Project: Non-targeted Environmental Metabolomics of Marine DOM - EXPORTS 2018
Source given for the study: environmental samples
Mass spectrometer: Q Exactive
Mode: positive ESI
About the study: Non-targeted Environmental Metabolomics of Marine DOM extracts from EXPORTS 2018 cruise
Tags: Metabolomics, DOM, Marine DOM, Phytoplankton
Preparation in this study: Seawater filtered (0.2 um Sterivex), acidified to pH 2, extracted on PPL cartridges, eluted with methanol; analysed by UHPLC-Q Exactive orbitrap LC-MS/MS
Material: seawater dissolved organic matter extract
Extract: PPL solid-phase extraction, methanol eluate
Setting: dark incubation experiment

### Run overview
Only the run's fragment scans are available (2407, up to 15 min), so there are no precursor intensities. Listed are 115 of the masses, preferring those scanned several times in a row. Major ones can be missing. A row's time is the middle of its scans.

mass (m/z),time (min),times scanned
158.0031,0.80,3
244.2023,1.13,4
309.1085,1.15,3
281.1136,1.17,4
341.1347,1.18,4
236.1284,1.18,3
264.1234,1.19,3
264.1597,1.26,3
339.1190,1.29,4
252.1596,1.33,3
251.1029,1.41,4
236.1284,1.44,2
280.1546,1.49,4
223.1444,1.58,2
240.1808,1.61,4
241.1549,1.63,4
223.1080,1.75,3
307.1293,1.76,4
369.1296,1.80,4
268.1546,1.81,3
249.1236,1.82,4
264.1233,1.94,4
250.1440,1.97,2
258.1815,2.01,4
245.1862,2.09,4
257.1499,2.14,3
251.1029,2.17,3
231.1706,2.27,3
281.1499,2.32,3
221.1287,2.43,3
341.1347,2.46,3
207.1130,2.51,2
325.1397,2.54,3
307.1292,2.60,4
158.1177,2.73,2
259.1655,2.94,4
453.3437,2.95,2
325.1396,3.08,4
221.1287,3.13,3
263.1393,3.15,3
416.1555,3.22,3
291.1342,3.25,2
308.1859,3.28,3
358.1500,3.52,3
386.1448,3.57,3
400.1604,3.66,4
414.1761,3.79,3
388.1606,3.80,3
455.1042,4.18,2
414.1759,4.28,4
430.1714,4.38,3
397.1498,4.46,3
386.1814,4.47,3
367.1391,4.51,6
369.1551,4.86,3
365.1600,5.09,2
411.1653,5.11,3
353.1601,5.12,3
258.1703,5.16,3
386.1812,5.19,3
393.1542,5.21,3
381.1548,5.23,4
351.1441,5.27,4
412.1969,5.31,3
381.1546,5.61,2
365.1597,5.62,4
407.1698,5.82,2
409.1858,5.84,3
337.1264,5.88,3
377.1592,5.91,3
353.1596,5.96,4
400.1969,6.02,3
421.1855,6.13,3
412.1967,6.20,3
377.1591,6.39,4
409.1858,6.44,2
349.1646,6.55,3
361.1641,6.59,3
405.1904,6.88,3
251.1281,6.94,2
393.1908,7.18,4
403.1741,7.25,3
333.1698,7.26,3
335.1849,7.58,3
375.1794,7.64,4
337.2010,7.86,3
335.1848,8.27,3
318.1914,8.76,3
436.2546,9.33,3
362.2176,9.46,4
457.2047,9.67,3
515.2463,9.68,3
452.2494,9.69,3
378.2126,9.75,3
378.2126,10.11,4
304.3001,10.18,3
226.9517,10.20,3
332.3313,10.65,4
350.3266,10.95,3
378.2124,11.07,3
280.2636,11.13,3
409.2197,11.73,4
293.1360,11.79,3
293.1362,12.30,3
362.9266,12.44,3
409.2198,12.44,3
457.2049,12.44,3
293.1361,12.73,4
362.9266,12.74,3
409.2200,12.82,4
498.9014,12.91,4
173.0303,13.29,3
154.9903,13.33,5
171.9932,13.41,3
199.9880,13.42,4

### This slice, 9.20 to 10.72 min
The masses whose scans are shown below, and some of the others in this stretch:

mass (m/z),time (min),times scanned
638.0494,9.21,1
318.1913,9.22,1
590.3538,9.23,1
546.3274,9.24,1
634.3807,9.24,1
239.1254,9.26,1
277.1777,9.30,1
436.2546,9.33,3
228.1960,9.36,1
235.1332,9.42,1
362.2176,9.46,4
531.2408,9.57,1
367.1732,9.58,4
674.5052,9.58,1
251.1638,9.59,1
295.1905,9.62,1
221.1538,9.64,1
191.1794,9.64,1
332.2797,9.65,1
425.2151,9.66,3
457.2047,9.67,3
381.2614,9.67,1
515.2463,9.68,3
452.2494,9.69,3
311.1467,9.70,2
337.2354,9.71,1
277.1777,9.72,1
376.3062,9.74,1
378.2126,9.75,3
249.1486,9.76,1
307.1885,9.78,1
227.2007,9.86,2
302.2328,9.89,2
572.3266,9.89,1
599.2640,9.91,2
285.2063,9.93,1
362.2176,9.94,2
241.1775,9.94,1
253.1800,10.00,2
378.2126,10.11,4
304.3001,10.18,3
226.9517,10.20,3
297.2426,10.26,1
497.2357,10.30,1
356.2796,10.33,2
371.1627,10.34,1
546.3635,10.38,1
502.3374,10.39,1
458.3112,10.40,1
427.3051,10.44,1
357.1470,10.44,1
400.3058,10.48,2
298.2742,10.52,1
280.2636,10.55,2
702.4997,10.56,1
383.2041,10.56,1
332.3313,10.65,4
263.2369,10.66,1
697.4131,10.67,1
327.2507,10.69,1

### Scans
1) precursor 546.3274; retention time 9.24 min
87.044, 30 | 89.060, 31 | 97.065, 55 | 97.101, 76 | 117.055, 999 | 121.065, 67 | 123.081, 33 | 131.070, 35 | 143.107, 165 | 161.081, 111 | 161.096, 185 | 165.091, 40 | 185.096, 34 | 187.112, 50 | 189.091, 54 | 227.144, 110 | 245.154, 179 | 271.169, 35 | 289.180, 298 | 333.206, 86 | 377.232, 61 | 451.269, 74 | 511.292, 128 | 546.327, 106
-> C27H48NO10+; most likely C27H44O10 as [M+NH4]+. No structure assigned.
Fragment ions:
  97.065: C6H9O+
  97.101: C7H13+
  117.055: C5H9O3+
  121.065: C8H9O+
  143.107: C8H15O2+
  161.081: C7H13O4+
  161.096: C11H13O+
  165.091: C10H13O2+
  187.112: C13H15O+
  189.091: C12H13O2+
  227.144: C16H19O+
  245.154: C16H21O2+
  289.180: C18H25O3+
  451.269: C25H39O7+
  511.292: C27H43O9+
  546.327: C27H48NO10+ precursor

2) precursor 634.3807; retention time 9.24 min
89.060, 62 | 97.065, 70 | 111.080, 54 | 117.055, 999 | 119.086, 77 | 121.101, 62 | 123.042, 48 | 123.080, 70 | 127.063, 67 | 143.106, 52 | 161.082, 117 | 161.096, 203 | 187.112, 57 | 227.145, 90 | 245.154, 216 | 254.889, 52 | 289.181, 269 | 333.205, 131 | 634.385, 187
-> C31H56NO12+; most likely C31H52O12 as [M+NH4]+. No structure assigned.
Fragment ions:
  89.060: C4H9O2+
  97.065: C6H9O+
  111.080: C7H11O+
  117.055: C5H9O3+
  119.086: C9H11+
  121.101: C9H13+
  161.082: C7H13O4+
  161.096: C11H13O+
  187.112: C13H15O+
  245.154: C16H21O2+
  289.181: C18H25O3+
  333.205: C20H29O4+
  634.385: C31H56NO12+ precursor

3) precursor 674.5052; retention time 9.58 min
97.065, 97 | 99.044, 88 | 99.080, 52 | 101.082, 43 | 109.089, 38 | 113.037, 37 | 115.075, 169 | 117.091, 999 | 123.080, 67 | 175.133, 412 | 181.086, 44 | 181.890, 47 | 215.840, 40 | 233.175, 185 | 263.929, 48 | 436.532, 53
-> Tentatively PPG (11), CC(O)COC(C)COC(C)COC(C)COC(C)COC(C)COC(C)COC(C)COC(C)COC(C)COC(C)CO (C33H68O12, [M+NH4]+).
Possible structures for C33H68O12 [M+NH4]+ (probability):
  PPG (11), CC(O)COC(C)COC(C)COC(C)COC(C)COC(C)COC(C)COC(C)COC(C)COC(C)COC(C)CO (69%)
  none of these (31%)
Fragment ions:
  97.065: C6H9O+
  99.044: C5H7O2+
  99.080: C6H11O+
  115.075: C6H11O2+
  117.091: C6H13O2+
  175.133: C9H19O3+
  181.086: C10H13O3+
  233.175: C12H25O4+

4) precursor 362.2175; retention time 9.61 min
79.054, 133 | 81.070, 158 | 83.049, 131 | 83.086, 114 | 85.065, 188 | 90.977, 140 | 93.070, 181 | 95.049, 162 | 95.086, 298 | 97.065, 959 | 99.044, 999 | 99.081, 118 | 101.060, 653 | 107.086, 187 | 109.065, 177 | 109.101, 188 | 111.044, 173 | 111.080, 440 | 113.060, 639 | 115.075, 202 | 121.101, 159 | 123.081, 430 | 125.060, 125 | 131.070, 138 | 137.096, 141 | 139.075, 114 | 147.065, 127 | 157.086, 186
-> C17H32NO7+; most likely C17H28O7 as [M+NH4]+. No structure assigned.
Fragment ions:
  79.054: C6H7+
  81.070: C6H9+
  83.049: C5H7O+
  83.086: C6H11+
  85.065: C5H9O+
  93.070: C7H9+
  95.049: C6H7O+
  95.086: C7H11+
  97.065: C6H9O+
  99.044: C5H7O2+
  99.081: C6H11O+
  101.060: C5H9O2+
  107.086: C8H11+
  109.065: C7H9O+
  109.101: C8H13+
  111.044: C6H7O2+
  111.080: C7H11O+
  113.060: C6H9O2+
  115.075: C6H11O2+
  121.101: C9H13+
  125.060: C7H9O2+
  131.070: C6H11O3+
  137.096: C9H13O+
  139.075: C8H11O2+
  147.065: C6H11O4+
  157.086: C8H13O3+

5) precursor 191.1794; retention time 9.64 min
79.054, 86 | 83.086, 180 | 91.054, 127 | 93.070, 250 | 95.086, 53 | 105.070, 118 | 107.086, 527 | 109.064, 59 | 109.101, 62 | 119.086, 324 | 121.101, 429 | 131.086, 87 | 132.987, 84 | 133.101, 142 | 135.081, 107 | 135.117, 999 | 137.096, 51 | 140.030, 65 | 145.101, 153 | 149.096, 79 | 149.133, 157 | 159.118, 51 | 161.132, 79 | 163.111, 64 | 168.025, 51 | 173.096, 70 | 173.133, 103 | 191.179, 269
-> Ion formula C14H23+; adduct and structure open. May be an in-source fragment.
Fragment ions:
  79.054: C6H7+
  83.086: C6H11+
  91.054: C7H7+
  93.070: C7H9+
  95.086: C7H11+
  105.070: C8H9+
  107.086: C8H11+
  109.101: C8H13+
  119.086: C9H11+
  121.101: C9H13+
  133.101: C10H13+
  135.117: C10H15+
  149.133: C11H17+
  161.132: C12H17+
  191.179: C14H23+ precursor

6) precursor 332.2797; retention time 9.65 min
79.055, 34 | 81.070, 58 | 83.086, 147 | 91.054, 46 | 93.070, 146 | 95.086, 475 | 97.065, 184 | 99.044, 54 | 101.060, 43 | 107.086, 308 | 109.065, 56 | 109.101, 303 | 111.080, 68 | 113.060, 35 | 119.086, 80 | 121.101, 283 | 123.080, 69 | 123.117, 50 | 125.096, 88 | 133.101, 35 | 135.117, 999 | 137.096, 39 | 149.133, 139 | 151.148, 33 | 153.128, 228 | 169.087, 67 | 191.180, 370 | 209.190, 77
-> C18H38NO4+; most likely C18H34O4 as [M+NH4]+. No structure assigned.
Possible structures for C18H34O4 [M+NH4]+ (probability):
  CC(C)CC(C)(C#CC(C)(CC(C)C)OCCO)OCCO (29%)
  none of these (71%)
Fragment ions:
  81.070: C6H9+
  83.086: C6H11+
  91.054: C7H7+
  93.070: C7H9+
  95.086: C7H11+
  97.065: C6H9O+
  99.044: C5H7O2+
  101.060: C5H9O2+
  107.086: C8H11+
  109.065: C7H9O+
  109.101: C8H13+
  111.080: C7H11O+
  119.086: C9H11+
  121.101: C9H13+
  123.117: C9H15+
  125.096: C8H13O+
  135.117: C10H15+
  149.133: C11H17+
  153.128: C10H17O+
  169.087: C9H13O3+

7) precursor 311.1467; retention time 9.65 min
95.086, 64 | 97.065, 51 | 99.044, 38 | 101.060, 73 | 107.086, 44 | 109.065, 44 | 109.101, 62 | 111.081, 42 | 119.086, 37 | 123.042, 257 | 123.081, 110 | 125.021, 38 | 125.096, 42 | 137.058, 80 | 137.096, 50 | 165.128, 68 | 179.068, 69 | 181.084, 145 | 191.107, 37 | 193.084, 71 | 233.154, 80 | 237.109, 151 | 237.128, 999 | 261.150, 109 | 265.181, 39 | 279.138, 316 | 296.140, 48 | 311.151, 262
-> Tentative composition C14H24NaO6+. Much of the strong signal is not assigned to this ion.

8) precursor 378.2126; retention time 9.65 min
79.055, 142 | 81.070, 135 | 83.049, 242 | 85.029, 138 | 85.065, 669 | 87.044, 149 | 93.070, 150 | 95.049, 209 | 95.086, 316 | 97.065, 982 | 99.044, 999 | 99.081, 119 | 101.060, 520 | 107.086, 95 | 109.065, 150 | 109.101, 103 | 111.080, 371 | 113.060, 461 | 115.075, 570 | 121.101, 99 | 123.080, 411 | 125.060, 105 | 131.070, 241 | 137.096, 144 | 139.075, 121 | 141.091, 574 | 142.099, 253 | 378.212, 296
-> Ion formula C17H32NO8+; adduct and structure open. A better scan would help confirm this.
Fragment ions:
  79.055: C6H7+
  81.070: C6H9+
  83.049: C5H7O+
  85.029: C4H5O2+
  85.065: C5H9O+
  87.044: C4H7O2+
  93.070: C7H9+
  95.049: C6H7O+
  95.086: C7H11+
  97.065: C6H9O+
  99.044: C5H7O2+
  99.081: C6H11O+
  101.060: C5H9O2+
  107.086: C8H11+
  109.065: C7H9O+
  109.101: C8H13+
  111.080: C7H11O+
  113.060: C6H9O2+
  115.075: C6H11O2+
  121.101: C9H13+
  125.060: C7H9O2+
  131.070: C6H11O3+
  137.096: C9H13O+
  139.075: C8H11O2+
  141.091: C8H13O2+
  378.212: C17H32NO8+ precursor

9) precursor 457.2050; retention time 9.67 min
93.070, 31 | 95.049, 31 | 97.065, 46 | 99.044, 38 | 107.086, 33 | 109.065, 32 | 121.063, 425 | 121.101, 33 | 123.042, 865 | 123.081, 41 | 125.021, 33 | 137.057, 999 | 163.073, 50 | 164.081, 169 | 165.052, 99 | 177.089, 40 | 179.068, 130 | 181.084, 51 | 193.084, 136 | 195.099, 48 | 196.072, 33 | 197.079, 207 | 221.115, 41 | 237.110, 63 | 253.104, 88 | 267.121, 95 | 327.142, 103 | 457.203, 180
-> C20H34NaO10+; most likely C20H34O10 as [M+Na]+. No structure assigned.
Fragment ions:
  97.065: C6H9O+
  121.063: C6H10NaO+
  123.042: C5H8NaO2+
  137.057: C6H10NaO2+
  163.073: C8H12NaO2+
  165.052: C7H10NaO3+
  177.089: C9H14NaO2+
  179.068: C8H12NaO3+
  181.084: C8H14NaO3+
  193.084: C9H14NaO3+
  195.099: C9H16NaO3+
  197.079: C8H14NaO4+
  221.115: C11H18NaO3+
  237.110: C11H18NaO4+
  253.104: C11H18NaO5+
  267.121: C12H20NaO5+
  327.142: C14H24NaO7+
  457.203: C20H34NaO10+ precursor

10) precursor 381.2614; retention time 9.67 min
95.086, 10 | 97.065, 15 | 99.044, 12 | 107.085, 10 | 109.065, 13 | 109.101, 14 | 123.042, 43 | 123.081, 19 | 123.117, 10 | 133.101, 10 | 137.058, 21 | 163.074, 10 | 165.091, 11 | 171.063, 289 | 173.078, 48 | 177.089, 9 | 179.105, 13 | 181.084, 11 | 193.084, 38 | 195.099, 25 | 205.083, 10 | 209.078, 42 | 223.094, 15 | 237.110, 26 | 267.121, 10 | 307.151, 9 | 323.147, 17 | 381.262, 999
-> Tentative composition C20H38NaO5+.
Fragment ions:
  97.065: C6H9O+
  99.044: C5H7O2+
  109.065: C7H9O+
  109.101: C8H13+
  123.042: C5H8NaO2+
  137.058: C6H10NaO2+
  171.063: C6H12NaO4+
  173.078: C6H14NaO4+
  179.105: C9H16NaO2+
  193.084: C9H14NaO3+
  195.099: C9H16NaO3+
  209.078: C9H14NaO4+
  223.094: C10H16NaO4+
  237.110: C11H18NaO4+
  381.262: C20H38NaO5+ precursor

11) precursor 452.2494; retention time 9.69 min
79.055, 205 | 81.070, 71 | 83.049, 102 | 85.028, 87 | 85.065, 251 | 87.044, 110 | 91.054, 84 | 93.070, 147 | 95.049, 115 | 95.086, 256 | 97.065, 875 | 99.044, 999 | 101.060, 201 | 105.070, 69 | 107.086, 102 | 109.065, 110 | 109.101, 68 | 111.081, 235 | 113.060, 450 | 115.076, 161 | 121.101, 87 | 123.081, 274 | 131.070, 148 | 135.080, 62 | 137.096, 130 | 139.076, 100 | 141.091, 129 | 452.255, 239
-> Comes out with scan 9, and the two masses fit one molecule, C20H34O10, as [M+Na]+ there and [M+NH4]+ here. The ion is then C20H38NO10+.
Fragment ions:
  79.055: C6H7+
  81.070: C6H9+
  83.049: C5H7O+
  85.028: C4H5O2+
  85.065: C5H9O+
  87.044: C4H7O2+
  91.054: C7H7+
  93.070: C7H9+
  95.049: C6H7O+
  95.086: C7H11+
  97.065: C6H9O+
  99.044: C5H7O2+
  101.060: C5H9O2+
  105.070: C8H9+
  107.086: C8H11+
  109.065: C7H9O+
  109.101: C8H13+
  111.081: C7H11O+
  113.060: C6H9O2+
  115.076: C6H11O2+
  121.101: C9H13+
  131.070: C6H11O3+
  135.080: C9H11O+
  137.096: C9H13O+
  139.076: C8H11O2+
  141.091: C8H13O2+
  452.255: C20H38NO10+ precursor

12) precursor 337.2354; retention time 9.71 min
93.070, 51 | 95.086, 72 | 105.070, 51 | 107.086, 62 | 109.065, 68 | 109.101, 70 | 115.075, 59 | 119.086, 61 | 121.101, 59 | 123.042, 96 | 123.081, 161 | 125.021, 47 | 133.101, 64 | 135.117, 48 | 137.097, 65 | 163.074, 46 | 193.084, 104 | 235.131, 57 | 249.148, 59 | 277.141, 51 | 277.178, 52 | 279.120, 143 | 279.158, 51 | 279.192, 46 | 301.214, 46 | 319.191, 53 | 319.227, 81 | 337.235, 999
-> Comes out with scan 6, and together they fit one molecule, C18H34O4, as [M+NH4]+ there and [M+Na]+ here. That would make the ion C18H34NaO4+.
Fragment ions:
  93.070: C7H9+
  95.086: C7H11+
  105.070: C8H9+
  107.086: C8H11+
  109.065: C7H9O+
  109.101: C8H13+
  115.075: C6H11O2+
  119.086: C9H11+
  121.101: C9H13+
  123.042: C5H8NaO2+
  125.021: C4H6NaO3+
  133.101: C10H13+
  135.117: C10H15+
  137.097: C9H13O+
  163.074: C8H12NaO2+
  193.084: C9H14NaO3+
  235.131: C12H20NaO3+
  277.178: C15H26NaO3+
  279.158: C14H24NaO4+
  279.192: C15H28NaO3+
  337.235: C18H34NaO4+ precursor

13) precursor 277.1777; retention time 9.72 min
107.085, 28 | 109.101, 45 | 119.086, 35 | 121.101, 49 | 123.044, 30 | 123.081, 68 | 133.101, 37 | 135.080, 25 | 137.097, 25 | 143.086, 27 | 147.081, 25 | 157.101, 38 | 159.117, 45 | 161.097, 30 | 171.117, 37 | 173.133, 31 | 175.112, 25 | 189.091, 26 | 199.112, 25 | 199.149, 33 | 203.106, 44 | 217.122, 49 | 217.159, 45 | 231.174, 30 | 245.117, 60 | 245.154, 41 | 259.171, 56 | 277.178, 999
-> C15H26NaO3+; most likely C15H26O3 as [M+Na]+. No structure assigned. A better scan would help confirm this.
Fragment ions:
  107.085: C8H11+
  109.101: C8H13+
  119.086: C9H11+
  121.101: C9H13+
  123.044: C7H7O2+
  133.101: C10H13+
  135.080: C9H11O+
  137.097: C9H13O+
  143.086: C11H11+
  147.081: C10H11O+
  157.101: C12H13+
  159.117: C12H15+
  171.117: C13H15+
  173.133: C13H17+
  175.112: C12H15O+
  199.149: C15H19+
  217.159: C15H21O+
  277.178: C15H26NaO3+ precursor

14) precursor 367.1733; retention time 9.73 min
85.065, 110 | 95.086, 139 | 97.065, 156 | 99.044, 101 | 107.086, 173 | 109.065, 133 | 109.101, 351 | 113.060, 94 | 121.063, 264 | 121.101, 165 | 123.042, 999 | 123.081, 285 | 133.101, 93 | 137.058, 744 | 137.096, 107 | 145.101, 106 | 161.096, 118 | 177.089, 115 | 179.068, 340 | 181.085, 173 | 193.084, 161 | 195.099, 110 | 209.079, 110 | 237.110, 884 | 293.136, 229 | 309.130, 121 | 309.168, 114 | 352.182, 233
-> Tentative composition C17H28NaO7+.
Fragment ions:
  85.065: C5H9O+
  95.086: C7H11+
  97.065: C6H9O+
  99.044: C5H7O2+
  107.086: C8H11+
  109.065: C7H9O+
  109.101: C8H13+
  113.060: C6H9O2+
  121.063: C6H10NaO+
  121.101: C9H13+
  123.042: C5H8NaO2+
  133.101: C10H13+
  137.058: C6H10NaO2+
  137.096: C9H13O+
  145.101: C11H13+
  161.096: C11H13O+
  177.089: C9H14NaO2+
  179.068: C8H12NaO3+
  193.084: C9H14NaO3+
  195.099: C9H16NaO3+
  209.079: C9H14NaO4+
  237.110: C11H18NaO4+
  293.136: C14H22NaO5+
  309.130: C14H22NaO6+
  309.168: C15H26NaO5+

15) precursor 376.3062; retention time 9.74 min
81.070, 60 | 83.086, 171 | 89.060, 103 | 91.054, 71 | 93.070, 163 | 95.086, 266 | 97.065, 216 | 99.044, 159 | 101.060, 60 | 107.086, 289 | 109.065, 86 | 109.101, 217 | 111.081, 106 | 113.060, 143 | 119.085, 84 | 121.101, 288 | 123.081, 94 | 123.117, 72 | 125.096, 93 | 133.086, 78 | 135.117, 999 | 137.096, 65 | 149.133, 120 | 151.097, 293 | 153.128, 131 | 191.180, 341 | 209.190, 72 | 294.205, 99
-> C20H42NO5+; most likely C20H38O5 as [M+NH4]+. No structure assigned.
Fragment ions:
  81.070: C6H9+
  83.086: C6H11+
  91.054: C7H7+
  93.070: C7H9+
  95.086: C7H11+
  97.065: C6H9O+
  99.044: C5H7O2+
  101.060: C5H9O2+
  107.086: C8H11+
  109.065: C7H9O+
  109.101: C8H13+
  111.081: C7H11O+
  113.060: C6H9O2+
  119.085: C9H11+
  121.101: C9H13+
  123.117: C9H15+
  125.096: C8H13O+
  135.117: C10H15+
  137.096: C9H13O+
  149.133: C11H17+
  151.097: C6H15O4+
  153.128: C10H17O+
  191.180: C14H23+

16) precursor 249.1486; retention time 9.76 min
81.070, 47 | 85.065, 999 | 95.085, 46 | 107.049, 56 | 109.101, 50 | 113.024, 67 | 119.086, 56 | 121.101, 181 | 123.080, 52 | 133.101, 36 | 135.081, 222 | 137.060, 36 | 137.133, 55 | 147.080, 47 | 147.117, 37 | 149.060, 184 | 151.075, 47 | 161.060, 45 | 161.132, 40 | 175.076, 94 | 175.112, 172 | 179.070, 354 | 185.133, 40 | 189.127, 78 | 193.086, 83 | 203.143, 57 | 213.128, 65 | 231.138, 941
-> Level 3: related to the [M+H-H2O]+ ion of 9a-hydroxy-3,4a,5-trimethyl-5,6,7,8,8a,9-hexahydro-4H-benzo[f][1]benzofuran-2-one, CC1=C2CC3(C)C(C)CCCC3CC2(O)OC1=O, with +O (+15.9949 Da). (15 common, 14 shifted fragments) That gives C15H21O3+. Treat the relationship as a lead only.
Fragment ions:
  81.070: C6H9+
  85.065: C5H9O+
  95.085: C7H11+
  107.049: C7H7O+
  109.101: C8H13+
  119.086: C9H11+
  121.101: C9H13+
  133.101: C10H13+
  135.081: C9H11O+
  137.060: C8H9O2+
  147.080: C10H11O+
  147.117: C11H15+
  149.060: C9H9O2+
  151.075: C9H11O2+
  161.060: C10H9O2+
  175.076: C11H11O2+
  175.112: C12H15O+
  179.070: C10H11O3+
  193.086: C11H13O3+
  203.143: C14H19O+
  213.128: C15H17O+
  231.138: C15H19O2+

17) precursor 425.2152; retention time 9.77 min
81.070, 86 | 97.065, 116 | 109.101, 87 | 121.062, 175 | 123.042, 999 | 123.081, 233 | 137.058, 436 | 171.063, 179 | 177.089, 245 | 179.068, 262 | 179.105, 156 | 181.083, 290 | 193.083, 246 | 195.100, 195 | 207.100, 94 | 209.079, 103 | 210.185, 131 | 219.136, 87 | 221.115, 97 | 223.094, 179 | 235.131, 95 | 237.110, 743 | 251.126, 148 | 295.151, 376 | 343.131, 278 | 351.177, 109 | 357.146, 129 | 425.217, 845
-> C20H34NaO8+; most likely C20H34O8 as [M+Na]+. No structure assigned.
Fragment ions:
  81.070: C6H9+
  97.065: C6H9O+
  109.101: C8H13+
  121.062: C6H10NaO+
  123.042: C5H8NaO2+
  137.058: C6H10NaO2+
  171.063: C6H12NaO4+
  177.089: C9H14NaO2+
  179.068: C8H12NaO3+
  179.105: C9H16NaO2+
  181.083: C8H14NaO3+
  193.083: C9H14NaO3+
  195.100: C9H16NaO3+
  207.100: C10H16NaO3+
  209.079: C9H14NaO4+
  219.136: C12H20NaO2+
  221.115: C11H18NaO3+
  223.094: C10H16NaO4+
  235.131: C12H20NaO3+
  237.110: C11H18NaO4+
  251.126: C12H20NaO4+
  295.151: C14H24NaO5+
  351.177: C17H28NaO6+
  425.217: C20H34NaO8+ precursor

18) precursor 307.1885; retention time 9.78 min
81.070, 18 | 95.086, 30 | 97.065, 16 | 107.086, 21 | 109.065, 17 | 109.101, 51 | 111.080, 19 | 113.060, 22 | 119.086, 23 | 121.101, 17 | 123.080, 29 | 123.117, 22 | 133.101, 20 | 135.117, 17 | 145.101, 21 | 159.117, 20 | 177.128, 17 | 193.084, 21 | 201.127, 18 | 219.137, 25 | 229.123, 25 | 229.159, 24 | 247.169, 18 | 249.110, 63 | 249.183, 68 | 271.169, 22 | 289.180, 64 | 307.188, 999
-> C16H28NaO4+; most likely C16H28O4 as [M+Na]+. No structure assigned. A better scan would help confirm this.
Fragment ions:
  81.070: C6H9+
  95.086: C7H11+
  97.065: C6H9O+
  107.086: C8H11+
  109.065: C7H9O+
  109.101: C8H13+
  111.080: C7H11O+
  113.060: C6H9O2+
  119.086: C9H11+
  121.101: C9H13+
  123.117: C9H15+
  133.101: C10H13+
  135.117: C10H15+
  145.101: C11H13+
  159.117: C12H15+
  177.128: C12H17O+
  193.084: C9H14NaO3+
  201.127: C14H17O+
  229.159: C16H21O+
  247.169: C16H23O2+
  249.110: C12H18NaO4+
  249.183: C14H26NaO2+
  307.188: C16H28NaO4+ precursor

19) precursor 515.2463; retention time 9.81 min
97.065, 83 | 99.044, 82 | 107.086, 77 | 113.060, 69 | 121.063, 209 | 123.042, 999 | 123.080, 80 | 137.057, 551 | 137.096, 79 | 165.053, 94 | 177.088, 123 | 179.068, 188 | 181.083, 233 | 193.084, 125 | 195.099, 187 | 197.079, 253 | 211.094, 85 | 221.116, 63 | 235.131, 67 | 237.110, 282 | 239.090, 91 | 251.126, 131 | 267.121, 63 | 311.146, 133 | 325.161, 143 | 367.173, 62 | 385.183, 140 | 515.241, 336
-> C23H40NaO11+; most likely C23H40O11 as [M+Na]+. No structure assigned.
Fragment ions:
  97.065: C6H9O+
  99.044: C5H7O2+
  107.086: C8H11+
  113.060: C6H9O2+
  121.063: C6H10NaO+
  123.042: C5H8NaO2+
  137.057: C6H10NaO2+
  137.096: C9H13O+
  165.053: C7H10NaO3+
  177.088: C9H14NaO2+
  179.068: C8H12NaO3+
  181.083: C8H14NaO3+
  193.084: C9H14NaO3+
  195.099: C9H16NaO3+
  197.079: C8H14NaO4+
  211.094: C9H16NaO4+
  235.131: C12H20NaO3+
  237.110: C11H18NaO4+
  239.090: C10H16NaO5+
  251.126: C12H20NaO4+
  325.161: C15H26NaO6+
  367.173: C17H28NaO7+
  385.183: C17H30NaO8+
  515.241: C23H40NaO11+ precursor

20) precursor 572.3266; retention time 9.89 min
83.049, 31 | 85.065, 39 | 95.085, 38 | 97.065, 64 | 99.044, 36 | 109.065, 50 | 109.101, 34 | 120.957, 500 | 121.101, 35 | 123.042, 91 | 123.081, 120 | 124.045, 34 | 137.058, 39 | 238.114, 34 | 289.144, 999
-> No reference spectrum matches. No formula scored well. Small ions: 109.065 C7H9O+, 97.065 C6H9O+.

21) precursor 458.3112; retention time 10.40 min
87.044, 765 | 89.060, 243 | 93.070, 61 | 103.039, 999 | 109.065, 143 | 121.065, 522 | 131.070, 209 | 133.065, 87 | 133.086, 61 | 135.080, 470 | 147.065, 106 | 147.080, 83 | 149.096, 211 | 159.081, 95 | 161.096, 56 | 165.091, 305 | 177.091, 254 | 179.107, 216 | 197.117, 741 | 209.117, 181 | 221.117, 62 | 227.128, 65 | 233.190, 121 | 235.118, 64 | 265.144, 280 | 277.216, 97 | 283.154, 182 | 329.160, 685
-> C24H44NO7+; most likely C24H40O7 as [M+NH4]+. No structure assigned.
Possible structures for C24H40O7 [M+NH4]+ (probability):
  CC(C)(C)CC(C)(C)c1ccc(OCCOCCOCCOCCOCC(=O)O)cc1 (in silico) (12%)
  CCCCCC(C)(C)c1ccc(OCCOCCOCCOCCOCC(=O)O)cc1 (10%)
  none of these (78%)
Fragment ions:
  87.044: C4H7O2+
  93.070: C7H9+
  103.039: C4H7O3+
  109.065: C7H9O+
  121.065: C8H9O+
  131.070: C6H11O3+
  133.065: C9H9O+
  135.080: C9H11O+
  147.065: C6H11O4+
  147.080: C10H11O+
  149.096: C10H13O+
  159.081: C11H11O+
  161.096: C11H13O+
  165.091: C10H13O2+
  177.091: C11H13O2+
  179.107: C11H15O2+
  197.117: C11H17O3+
  209.117: C12H17O3+
  221.117: C13H17O3+
  227.128: C12H19O4+
  233.190: C16H25O+
  235.118: C10H19O6+
  277.216: C18H29O2+
  283.154: C15H23O5+
  329.160: C16H25O7+

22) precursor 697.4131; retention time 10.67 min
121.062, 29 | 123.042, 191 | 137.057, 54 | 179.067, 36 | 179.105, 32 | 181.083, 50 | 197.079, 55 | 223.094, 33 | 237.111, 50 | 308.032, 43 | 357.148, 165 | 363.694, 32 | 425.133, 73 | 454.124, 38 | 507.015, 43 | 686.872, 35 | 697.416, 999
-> C35H62NaO12+; most likely C35H62O12 as [M+Na]+. No structure assigned. This ion alone may not settle the call.
Fragment ions:
  121.062: C6H10NaO+
  123.042: C5H8NaO2+
  137.057: C6H10NaO2+
  179.105: C9H16NaO2+
  181.083: C8H14NaO3+
  197.079: C8H14NaO4+
  223.094: C10H16NaO4+
  237.111: C11H18NaO4+
  357.148: C24H21O3+
  697.416: C35H62NaO12+ precursor

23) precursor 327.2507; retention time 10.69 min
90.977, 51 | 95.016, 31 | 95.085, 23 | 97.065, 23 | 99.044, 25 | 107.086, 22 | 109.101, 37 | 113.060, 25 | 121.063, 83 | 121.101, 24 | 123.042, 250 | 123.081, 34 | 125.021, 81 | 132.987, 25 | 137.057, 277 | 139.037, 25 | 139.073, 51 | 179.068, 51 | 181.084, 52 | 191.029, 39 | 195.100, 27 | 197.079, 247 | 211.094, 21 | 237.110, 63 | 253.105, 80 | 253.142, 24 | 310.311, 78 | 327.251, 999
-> C17H36NaO4+; most likely C17H36O4 as [M+Na]+. No structure assigned. Likely class: Organooxygen compounds. This ion alone may not settle the call.
Fragment ions:
  95.085: C7H11+
  97.065: C6H9O+
  99.044: C5H7O2+
  107.086: C8H11+
  109.101: C8H13+
  113.060: C6H9O2+
  121.101: C9H13+
  139.073: C6H12NaO2+
  327.251: C17H36NaO4+ precursor

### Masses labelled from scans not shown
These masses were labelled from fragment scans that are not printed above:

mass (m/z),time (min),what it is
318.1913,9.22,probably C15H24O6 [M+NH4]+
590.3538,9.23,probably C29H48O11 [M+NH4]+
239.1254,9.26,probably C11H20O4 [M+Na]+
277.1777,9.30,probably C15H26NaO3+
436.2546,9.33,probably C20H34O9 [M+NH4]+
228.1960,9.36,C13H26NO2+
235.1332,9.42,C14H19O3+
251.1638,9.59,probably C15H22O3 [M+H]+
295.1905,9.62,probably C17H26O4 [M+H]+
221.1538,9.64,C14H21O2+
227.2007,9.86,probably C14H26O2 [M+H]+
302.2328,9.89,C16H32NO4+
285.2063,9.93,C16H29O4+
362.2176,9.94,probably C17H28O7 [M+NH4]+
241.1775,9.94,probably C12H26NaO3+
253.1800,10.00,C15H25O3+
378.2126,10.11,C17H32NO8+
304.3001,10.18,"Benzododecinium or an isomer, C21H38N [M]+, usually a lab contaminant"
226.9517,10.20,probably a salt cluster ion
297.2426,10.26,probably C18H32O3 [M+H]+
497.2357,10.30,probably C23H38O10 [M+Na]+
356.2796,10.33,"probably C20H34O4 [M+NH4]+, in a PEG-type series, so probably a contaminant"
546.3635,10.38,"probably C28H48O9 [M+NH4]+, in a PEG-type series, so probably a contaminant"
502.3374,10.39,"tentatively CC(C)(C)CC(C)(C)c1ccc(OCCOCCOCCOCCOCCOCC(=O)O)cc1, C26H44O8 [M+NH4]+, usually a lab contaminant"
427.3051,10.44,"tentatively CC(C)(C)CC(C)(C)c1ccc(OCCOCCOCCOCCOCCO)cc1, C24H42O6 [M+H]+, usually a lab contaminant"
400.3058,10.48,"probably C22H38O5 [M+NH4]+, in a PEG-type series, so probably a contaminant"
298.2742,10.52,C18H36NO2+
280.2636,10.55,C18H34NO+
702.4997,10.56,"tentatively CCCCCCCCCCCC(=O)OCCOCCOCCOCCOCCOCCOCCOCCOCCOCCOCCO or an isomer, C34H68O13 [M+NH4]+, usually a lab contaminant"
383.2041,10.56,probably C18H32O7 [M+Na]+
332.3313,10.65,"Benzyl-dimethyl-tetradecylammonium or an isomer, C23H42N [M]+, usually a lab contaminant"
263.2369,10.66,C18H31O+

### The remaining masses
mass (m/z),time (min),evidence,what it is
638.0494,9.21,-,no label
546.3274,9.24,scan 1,probably C27H44O10 [M+NH4]+
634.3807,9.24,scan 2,probably C31H52O12 [M+NH4]+
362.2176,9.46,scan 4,probably C17H28O7 [M+NH4]+
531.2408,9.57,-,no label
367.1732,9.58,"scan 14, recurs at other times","tentatively C17H28NaO7+ (perhaps background, or a peak's tail)"
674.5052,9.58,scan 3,"tentatively PPG (11), C33H68O12 [M+NH4]+, usually a lab contaminant"
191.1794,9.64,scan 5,C14H23+
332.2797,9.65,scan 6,probably C18H34O4 [M+NH4]+
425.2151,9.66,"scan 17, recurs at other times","probably C20H34O8 [M+Na]+ (perhaps background, or a peak's tail)"
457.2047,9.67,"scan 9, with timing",probably [M+Na]+ of the molecule that gives 452.2494 (C20H34O10)
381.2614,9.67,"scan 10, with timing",probably [M+Na]+ of the molecule that gives 376.3062 (C20H38O5)
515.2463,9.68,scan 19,probably C23H40O11 [M+Na]+
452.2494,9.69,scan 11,probably C20H34O10 [M+NH4]+
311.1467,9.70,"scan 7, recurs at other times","tentatively C14H24NaO6+ (the spectrum may be mixed) (perhaps background, or a peak's tail)"
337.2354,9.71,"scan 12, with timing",probably [M+Na]+ of the molecule that gives 332.2797 (C18H34O4)
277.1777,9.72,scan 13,probably C15H26O3 [M+Na]+
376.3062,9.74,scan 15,probably C20H38O5 [M+NH4]+
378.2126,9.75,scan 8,probably C17H32NO8+
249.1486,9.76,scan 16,C15H21O3+
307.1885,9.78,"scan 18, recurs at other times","probably C16H28O4 [M+Na]+ (perhaps background, or a peak's tail)"
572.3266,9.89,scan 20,no label
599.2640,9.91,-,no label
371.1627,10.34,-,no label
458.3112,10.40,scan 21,"probably C24H40O7 [M+NH4]+, in a PEG-type series, so probably a contaminant"
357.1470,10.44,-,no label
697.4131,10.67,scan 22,probably C35H62O12 [M+Na]+
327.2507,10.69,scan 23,probably C17H36O4 [M+Na]+

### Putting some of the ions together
- At 9.65 min, 2 masses probably come from one molecule, C18H34O4: 332.2797 [M+NH4]+ and 337.2354 [M+Na]+.
- At 9.69 min, 2 masses probably come from one molecule, C20H34O10: 452.2494 [M+NH4]+ and 457.2047 [M+Na]+.
- At 9.74 min, 2 masses probably come from one molecule, C20H38O5: 376.3062 [M+NH4]+ and 381.2614 [M+Na]+.